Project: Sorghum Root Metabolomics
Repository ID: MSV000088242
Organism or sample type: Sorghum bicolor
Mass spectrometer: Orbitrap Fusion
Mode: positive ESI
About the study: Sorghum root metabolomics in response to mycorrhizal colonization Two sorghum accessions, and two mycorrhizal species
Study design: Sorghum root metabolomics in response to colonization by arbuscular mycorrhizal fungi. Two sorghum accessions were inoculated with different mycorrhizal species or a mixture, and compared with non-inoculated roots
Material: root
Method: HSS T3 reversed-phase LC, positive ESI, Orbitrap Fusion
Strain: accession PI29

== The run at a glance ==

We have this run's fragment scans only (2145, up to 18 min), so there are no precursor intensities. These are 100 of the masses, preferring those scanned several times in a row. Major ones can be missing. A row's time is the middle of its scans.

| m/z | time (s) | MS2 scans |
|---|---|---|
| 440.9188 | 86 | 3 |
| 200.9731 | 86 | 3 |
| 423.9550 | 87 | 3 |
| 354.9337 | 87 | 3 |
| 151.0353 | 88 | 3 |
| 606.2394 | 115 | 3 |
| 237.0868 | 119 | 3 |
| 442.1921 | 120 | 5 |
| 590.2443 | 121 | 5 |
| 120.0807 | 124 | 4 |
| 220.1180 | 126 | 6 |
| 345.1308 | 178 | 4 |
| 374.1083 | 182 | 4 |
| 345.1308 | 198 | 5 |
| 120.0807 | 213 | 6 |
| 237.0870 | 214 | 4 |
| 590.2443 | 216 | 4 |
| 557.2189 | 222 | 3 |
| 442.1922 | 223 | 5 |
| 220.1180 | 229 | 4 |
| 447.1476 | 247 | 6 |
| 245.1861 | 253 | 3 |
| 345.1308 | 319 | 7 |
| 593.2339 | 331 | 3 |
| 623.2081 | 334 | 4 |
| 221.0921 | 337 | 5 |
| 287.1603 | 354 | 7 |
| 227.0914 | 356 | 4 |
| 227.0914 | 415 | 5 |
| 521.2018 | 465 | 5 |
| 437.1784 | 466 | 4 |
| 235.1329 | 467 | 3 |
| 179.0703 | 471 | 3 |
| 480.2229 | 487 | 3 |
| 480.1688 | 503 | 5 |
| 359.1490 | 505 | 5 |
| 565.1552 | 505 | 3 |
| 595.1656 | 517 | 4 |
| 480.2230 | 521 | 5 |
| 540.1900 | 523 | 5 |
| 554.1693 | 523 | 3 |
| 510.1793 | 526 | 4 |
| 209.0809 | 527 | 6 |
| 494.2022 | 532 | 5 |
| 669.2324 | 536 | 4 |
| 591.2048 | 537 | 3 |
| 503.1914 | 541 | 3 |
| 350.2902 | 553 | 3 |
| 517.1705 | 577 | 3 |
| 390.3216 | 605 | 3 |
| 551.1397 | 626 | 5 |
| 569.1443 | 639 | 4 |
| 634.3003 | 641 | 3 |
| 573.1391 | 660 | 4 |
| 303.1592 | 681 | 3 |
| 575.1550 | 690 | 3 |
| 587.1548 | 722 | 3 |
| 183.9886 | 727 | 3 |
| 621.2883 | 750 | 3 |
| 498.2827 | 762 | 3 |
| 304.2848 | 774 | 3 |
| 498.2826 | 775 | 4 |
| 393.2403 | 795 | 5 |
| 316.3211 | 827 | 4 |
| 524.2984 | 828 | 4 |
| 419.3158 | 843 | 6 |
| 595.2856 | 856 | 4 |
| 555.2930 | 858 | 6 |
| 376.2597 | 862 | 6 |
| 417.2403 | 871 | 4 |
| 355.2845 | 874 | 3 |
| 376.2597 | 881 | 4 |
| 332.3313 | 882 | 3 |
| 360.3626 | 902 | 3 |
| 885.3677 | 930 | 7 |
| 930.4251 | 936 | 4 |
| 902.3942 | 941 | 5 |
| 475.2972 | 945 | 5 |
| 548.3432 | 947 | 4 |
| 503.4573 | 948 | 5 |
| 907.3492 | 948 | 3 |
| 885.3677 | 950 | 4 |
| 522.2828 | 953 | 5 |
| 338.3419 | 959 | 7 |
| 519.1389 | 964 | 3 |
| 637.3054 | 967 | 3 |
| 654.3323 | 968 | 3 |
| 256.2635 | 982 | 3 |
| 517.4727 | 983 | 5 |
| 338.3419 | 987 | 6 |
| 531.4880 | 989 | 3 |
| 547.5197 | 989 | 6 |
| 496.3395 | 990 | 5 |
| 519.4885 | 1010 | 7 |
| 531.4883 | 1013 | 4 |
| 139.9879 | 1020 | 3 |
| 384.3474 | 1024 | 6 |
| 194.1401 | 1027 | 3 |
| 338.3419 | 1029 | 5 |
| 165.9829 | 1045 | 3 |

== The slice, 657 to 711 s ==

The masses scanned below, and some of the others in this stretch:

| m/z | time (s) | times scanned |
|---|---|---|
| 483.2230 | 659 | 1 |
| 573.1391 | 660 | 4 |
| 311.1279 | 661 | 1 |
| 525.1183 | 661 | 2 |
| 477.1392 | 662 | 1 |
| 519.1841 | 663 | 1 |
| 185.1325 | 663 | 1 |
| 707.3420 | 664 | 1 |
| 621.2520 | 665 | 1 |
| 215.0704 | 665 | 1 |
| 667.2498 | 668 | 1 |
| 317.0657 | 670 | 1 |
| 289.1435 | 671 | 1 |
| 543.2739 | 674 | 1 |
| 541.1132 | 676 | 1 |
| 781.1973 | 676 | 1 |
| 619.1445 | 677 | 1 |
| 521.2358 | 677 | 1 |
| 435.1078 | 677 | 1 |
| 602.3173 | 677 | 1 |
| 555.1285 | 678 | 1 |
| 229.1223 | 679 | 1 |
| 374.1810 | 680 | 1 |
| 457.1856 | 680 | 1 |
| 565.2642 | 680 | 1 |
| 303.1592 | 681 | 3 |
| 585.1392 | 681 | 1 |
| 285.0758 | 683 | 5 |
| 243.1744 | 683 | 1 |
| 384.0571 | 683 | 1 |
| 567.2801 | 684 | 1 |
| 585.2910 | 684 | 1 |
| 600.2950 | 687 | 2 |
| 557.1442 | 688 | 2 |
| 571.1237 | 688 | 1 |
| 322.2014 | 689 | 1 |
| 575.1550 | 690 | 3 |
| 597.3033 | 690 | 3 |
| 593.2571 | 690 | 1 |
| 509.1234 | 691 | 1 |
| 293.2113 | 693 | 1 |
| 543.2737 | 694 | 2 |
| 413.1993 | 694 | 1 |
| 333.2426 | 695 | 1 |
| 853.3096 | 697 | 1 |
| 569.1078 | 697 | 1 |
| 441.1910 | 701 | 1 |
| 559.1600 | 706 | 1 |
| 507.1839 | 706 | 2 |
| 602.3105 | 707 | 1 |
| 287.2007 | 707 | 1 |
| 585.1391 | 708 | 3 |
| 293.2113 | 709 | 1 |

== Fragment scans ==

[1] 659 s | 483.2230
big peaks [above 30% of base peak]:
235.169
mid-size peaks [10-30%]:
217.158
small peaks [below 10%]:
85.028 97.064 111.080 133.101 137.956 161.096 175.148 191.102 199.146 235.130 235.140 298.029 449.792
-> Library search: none. No confident formula. Fragments with one fitting formula: 111.080 C7H11O+, 97.064 C6H9O+, 85.028 C4H5O2+.

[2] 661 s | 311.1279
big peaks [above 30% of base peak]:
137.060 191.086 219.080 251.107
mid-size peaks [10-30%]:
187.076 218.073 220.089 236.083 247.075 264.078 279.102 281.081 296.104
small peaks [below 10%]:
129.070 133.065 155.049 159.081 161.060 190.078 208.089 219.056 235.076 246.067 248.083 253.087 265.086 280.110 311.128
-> Ion formula C19H19O4+; adduct and structure open.
Peak assignments:
- 133.065 C9H9O+
- 137.060 C8H9O2+
- 155.049 C11H7O+
- 159.081 C11H11O+
- 161.060 C10H9O2+
- 187.076 C12H11O2+
- 191.086 C15H11+
- 218.073 C16H10O+•
- 219.080 C16H11O+ (C3H8O3 lost)
- 220.089 C16H12O+•
- 236.083 C16H12O2+•
- 247.075 C17H11O2+
- 311.128 precursor

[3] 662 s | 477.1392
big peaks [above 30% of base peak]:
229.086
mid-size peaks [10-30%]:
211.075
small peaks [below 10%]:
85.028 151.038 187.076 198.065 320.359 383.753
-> Likely formula C23H24O11 ([M+H]+, ion C23H25O11+).
Peak assignments:
- 151.038 C8H7O3+
- 187.076 C12H11O2+
- 211.075 C14H11O2+
- 229.086 C14H13O3+

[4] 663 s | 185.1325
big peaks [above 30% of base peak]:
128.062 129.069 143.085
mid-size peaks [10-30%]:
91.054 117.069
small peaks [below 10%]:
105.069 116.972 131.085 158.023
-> Ion formula C14H17+; adduct and structure open.
Peak assignments:
- 91.054 C7H7+ (C7H10 lost)
- 105.069 C8H9+ (C6H8 lost)
- 117.069 C9H9+ (C5H8 lost)
- 128.062 C10H8+•
- 129.069 C10H9+ (C4H8 lost)
- 131.085 C10H11+ (C4H6 lost)
- 143.085 C11H11+ (C3H6 lost)

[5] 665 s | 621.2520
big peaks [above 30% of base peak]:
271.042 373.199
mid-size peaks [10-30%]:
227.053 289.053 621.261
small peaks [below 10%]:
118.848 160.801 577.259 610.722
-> Likely formula C29H42O13 ([M+Na]+, ion C29H42NaO13+).

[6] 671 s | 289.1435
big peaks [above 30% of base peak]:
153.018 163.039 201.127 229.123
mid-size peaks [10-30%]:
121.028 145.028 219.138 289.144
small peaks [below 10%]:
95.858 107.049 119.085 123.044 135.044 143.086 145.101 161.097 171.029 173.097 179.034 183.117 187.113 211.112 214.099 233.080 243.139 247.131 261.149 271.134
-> Ion formula C17H21O4+; adduct and structure open.
Peak assignments:
- 121.028 C7H5O2+
- 135.044 C8H7O2+
- 145.028 C9H5O2+
- 153.018 C7H5O4+
- 163.039 C9H7O3+
- 179.034 C9H7O4+
- 183.117 C14H15+
- 201.127 C14H17O+ (C3H4O3 lost)
- 219.138 C14H19O2+ (C3H2O2 lost)
- 247.131 C15H19O3+ (C2H2O lost)
- 289.144 precursor

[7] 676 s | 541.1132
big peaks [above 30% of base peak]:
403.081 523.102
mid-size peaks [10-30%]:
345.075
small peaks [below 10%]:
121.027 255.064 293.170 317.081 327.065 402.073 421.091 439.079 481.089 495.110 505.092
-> Likely formula C30H20O10 ([M+H]+, ion C30H21O10+).
Peak assignments:
- 121.027 C7H5O2+
- 255.064 C15H11O4+
- 327.065 C21H11O4+
- 345.075 C21H13O5+
- 403.081 C23H15O7+
- 505.092 C30H17O8+ (2 H2O lost)
- 523.102 C30H19O9+ (H2O lost)

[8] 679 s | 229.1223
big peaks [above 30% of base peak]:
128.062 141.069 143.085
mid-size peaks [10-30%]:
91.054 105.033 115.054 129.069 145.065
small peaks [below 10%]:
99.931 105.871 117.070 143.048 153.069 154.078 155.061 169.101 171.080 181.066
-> Ion formula C15H17O2+; adduct and structure open.
Peak assignments:
- 91.054 C7H7+
- 105.033 C7H5O+
- 115.054 C9H7+
- 117.070 C9H9+
- 128.062 C10H8+•
- 129.069 C10H9+
- 141.069 C11H9+ (C4H8O2 lost)
- 143.048 C10H7O+ (C5H10O lost)
- 143.085 C11H11+ (C4H6O2 lost)
- 145.065 C10H9O+ (C5H8O lost)
- 153.069 C12H9+ (C3H8O2 lost)
- 169.101 C13H13+ (C2H4O2 lost)
- 171.080 C12H11O+ (C3H6O lost)

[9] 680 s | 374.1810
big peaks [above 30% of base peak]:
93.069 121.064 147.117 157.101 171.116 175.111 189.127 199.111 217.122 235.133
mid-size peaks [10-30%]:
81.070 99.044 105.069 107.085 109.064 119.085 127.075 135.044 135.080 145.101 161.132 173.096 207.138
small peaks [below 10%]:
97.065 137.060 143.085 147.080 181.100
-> Likely formula C17H24O8 ([M+NH4]+, ion C17H28NO8+).
Peak assignments:
- 81.070 C6H9+
- 93.069 C7H9+
- 97.065 C6H9O+
- 99.044 C5H7O2+
- 105.069 C8H9+
- 107.085 C8H11+
- 109.064 C7H9O+
- 119.085 C9H11+
- 121.064 C8H9O+
- 127.075 C7H11O2+
- 135.044 C8H7O2+
- 135.080 C9H11O+
- 137.060 C8H9O2+
- 143.085 C11H11+
- 145.101 C11H13+
- 147.080 C10H11O+
- 147.117 C11H15+
- 157.101 C12H13+
- 161.132 C12H17+
- 171.116 C13H15+
- 173.096 C12H13O+
- 175.111 C12H15O+
- 181.100 C14H13+
- 189.127 C13H17O+
- 199.111 C14H15O+
- 207.138 C13H19O2+
- 217.122 C14H17O2+
- 235.133 C14H19O3+

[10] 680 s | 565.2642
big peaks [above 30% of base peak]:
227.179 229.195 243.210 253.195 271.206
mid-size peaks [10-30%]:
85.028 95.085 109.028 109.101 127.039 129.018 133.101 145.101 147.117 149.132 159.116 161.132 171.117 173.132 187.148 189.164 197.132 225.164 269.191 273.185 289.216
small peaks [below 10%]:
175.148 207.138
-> Ion formula C29H41O11+; adduct and structure open.
Peak assignments:
- 85.028 C4H5O2+
- 95.085 C7H11+
- 109.028 C6H5O2+
- 109.101 C8H13+
- 127.039 C6H7O3+
- 129.018 C5H5O4+
- 133.101 C10H13+
- 145.101 C11H13+
- 147.117 C11H15+
- 149.132 C11H17+
- 159.116 C12H15+
- 161.132 C12H17+
- 171.117 C13H15+
- 173.132 C13H17+
- 175.148 C13H19+
- 187.148 C14H19+
- 189.164 C14H21+
- 197.132 C15H17+
- 207.138 C13H19O2+
- 225.164 C17H21+
- 227.179 C17H23+
- 229.195 C17H25+
- 243.210 C18H27+
- 253.195 C19H25+
- 271.206 C19H27O+
- 273.185 C18H25O2+
- 289.216 C19H29O2+

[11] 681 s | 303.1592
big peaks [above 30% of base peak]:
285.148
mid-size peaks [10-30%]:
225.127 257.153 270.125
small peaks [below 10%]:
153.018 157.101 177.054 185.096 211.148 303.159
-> Ion formula C18H23O4+; adduct and structure open.
Peak assignments:
- 153.018 C7H5O4+
- 157.101 C12H13+
- 177.054 C10H9O3+
- 211.148 C16H19+ (C2H4O4 lost)
- 225.127 C16H17O+ (C2H6O3 lost)
- 257.153 C17H21O2+ (CH2O2 lost)
- 270.125 C17H18O3+•
- 285.148 C18H21O3+ (H2O lost)
- 303.159 precursor

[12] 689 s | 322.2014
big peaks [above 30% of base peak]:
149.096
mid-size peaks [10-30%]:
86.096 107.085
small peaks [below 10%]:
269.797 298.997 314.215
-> Ion formula C18H28NO4+; adduct and structure open. Class: Carboxylic acids and derivatives.
Peak assignments:
- 86.096 C5H12N+
- 107.085 C8H11+
- 149.096 C10H13O+

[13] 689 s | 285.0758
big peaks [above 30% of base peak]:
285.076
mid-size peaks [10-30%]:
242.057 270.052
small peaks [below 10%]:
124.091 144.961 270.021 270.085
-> Ion formula C16H13O5+; adduct and structure open.
Peak assignments:
- 242.057 C14H10O4+•
- 270.052 C15H10O5+•
- 285.076 precursor

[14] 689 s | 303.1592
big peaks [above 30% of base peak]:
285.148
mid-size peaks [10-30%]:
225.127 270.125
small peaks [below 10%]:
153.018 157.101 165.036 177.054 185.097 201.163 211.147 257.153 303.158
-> Ion formula C18H23O4+; adduct and structure open.
Peak assignments:
- 153.018 C7H5O4+
- 157.101 C12H13+
- 177.054 C10H9O3+
- 225.127 C16H17O+ (C2H6O3 lost)
- 257.153 C17H21O2+ (CH2O2 lost)
- 270.125 C17H18O3+•
- 285.148 C18H21O3+ (H2O lost)
- 303.158 precursor

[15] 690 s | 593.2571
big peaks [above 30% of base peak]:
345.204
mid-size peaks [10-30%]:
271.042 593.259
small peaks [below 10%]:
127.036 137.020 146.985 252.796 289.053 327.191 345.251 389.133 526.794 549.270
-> Likely formula C28H42O12 ([M+Na]+, ion C28H42NaO12+).
Peak assignments:
- 271.042 C9H12NaO8+
- 289.053 C9H14NaO9+
- 327.191 C19H28NaO3+
- 345.204 C19H30NaO4+
- 593.259 precursor

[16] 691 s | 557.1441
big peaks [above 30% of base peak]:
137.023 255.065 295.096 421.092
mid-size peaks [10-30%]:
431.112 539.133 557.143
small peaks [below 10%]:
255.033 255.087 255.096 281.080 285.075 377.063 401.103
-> Likely formula C31H24O10 ([M+H]+, ion C31H25O10+).
Peak assignments:
- 137.023 C7H5O3+
- 255.065 C15H11O4+
- 285.075 C16H13O5+
- 295.096 C18H15O4+
- 421.092 C23H17O8+
- 431.112 C25H19O7+
- 539.133 C31H23O9+ (H2O lost)
- 557.143 precursor

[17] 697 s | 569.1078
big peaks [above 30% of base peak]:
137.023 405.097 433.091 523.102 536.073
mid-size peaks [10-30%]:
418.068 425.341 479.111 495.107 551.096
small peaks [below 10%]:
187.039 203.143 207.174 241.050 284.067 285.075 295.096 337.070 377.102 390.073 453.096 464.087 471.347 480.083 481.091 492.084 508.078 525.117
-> Likely formula C31H20O11 ([M+H]+, ion C31H21O11+).
Peak assignments:
- 137.023 C7H5O3+
- 187.039 C11H7O3+
- 285.075 C16H13O5+
- 337.070 C19H13O6+
- 405.097 C23H17O7+
- 418.068 C23H14O8+•
- 433.091 C24H17O8+
- 453.096 C27H17O7+
- 479.111 C29H19O7+ (C2H2O4 lost)
- 481.091 C28H17O8+ (C3H4O3 lost)
- 495.107 C29H19O8+ (C2H2O3 lost)
- 523.102 C30H19O9+ (CH2O2 lost)
- 525.117 C30H21O9+ (CO2 lost)
- 536.073 C30H16O10+•
- 551.096 C31H19O10+ (H2O lost)

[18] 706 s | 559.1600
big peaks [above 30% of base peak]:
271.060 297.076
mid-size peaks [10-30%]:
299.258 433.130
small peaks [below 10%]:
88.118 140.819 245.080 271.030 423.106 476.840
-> Tentative composition C31H27O10+.
Structure candidates for C31H28O11 [M+H-H2O]+, most likely first:
- Oc1cc(O)c2c(c1)OC(c1ccc(O)c(O)c1)C(O)C2c1c(O)cc(O)c2c1CC(c1ccc(O)c(O)c1)C(O)C2: 19%
- none of these: 81%
Peak assignments:
- 245.080 C14H13O4+
- 271.060 C15H11O5+
- 297.076 C17H13O5+
- 423.106 C23H19O8+

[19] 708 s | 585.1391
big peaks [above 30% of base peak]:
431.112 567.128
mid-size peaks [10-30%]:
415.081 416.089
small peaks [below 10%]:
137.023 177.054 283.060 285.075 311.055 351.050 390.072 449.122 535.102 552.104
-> Likely formula C32H24O11 ([M+H]+, ion C32H25O11+).
Peak assignments:
- 285.075 C16H13O5+
- 415.081 C24H15O7+
- 416.089 C24H16O7+•
- 431.112 C25H19O7+
- 449.122 C25H21O8+
- 535.102 C31H19O9+
- 567.128 C32H23O10+ (H2O lost)

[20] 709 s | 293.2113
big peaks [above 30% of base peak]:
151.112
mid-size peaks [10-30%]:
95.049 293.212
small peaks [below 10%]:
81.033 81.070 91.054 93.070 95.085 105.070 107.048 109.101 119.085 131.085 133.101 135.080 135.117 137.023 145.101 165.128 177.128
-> Ion formula C18H29O3+; adduct and structure open.
Structure candidates for C18H28O3 [M+H]+, most likely first:
- CCCCCc1ccc(C=CCCCCCCC(=O)O)o1 (in silico): 12%
- none of these: 88%
Peak assignments:
- 81.033 C5H5O+
- 81.070 C6H9+
- 95.049 C6H7O+
- 95.085 C7H11+
- 109.101 C8H13+
- 137.023 C7H5O3+
- 151.112 C10H15O+
- 293.212 precursor

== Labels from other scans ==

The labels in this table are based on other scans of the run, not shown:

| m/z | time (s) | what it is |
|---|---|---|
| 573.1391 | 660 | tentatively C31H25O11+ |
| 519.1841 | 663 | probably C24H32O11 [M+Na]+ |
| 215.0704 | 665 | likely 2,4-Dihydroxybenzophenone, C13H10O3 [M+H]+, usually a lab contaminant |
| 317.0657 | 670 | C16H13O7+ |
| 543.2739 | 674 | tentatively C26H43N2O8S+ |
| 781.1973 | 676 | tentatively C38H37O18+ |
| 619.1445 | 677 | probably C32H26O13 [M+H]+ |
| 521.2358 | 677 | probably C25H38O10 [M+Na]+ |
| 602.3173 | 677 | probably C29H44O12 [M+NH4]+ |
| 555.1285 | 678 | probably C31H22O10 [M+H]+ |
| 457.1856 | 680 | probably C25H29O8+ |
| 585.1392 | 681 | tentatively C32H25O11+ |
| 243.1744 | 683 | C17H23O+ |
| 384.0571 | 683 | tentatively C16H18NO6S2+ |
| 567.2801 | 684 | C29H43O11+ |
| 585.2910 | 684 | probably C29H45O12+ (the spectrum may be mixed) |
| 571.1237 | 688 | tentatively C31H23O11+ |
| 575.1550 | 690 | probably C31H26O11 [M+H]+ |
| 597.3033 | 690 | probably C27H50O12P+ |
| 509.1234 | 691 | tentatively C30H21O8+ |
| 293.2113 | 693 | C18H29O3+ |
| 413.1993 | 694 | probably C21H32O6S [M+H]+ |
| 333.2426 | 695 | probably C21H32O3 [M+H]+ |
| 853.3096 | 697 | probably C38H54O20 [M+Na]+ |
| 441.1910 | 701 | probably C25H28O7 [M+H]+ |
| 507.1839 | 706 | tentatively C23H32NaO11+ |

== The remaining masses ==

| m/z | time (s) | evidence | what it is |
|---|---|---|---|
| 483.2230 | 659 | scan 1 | no label |
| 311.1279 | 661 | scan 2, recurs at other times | C19H19O4+ (perhaps background, or a peak's tail) |
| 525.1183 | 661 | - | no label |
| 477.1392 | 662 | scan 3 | probably C23H24O11 [M+H]+ |
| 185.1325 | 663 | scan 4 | C14H17+ |
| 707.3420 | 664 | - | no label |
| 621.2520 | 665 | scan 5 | probably C29H42O13 [M+Na]+ |
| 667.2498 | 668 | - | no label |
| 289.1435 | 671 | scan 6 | C17H21O4+ |
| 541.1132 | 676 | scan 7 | probably C30H20O10 [M+H]+ |
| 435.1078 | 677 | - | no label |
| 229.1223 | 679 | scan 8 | C15H17O2+ |
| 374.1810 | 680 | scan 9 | probably C17H24O8 [M+NH4]+ |
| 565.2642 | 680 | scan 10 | C29H41O11+ |
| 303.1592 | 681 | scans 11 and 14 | C18H23O4+ |
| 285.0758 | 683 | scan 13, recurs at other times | C16H13O5+ (perhaps background, or a peak's tail) |
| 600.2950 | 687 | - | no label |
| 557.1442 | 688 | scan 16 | probably C31H24O10 [M+H]+ |
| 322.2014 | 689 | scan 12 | C18H28NO4+ |
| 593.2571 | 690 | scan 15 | probably C28H42O12 [M+Na]+ |
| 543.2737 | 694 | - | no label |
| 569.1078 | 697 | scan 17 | probably C31H20O11 [M+H]+ |
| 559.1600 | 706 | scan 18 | tentatively C31H27O10+ |
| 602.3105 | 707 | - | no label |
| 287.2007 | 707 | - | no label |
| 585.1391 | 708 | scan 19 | probably C32H24O11 [M+H]+ |
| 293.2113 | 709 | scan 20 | C18H29O3+ |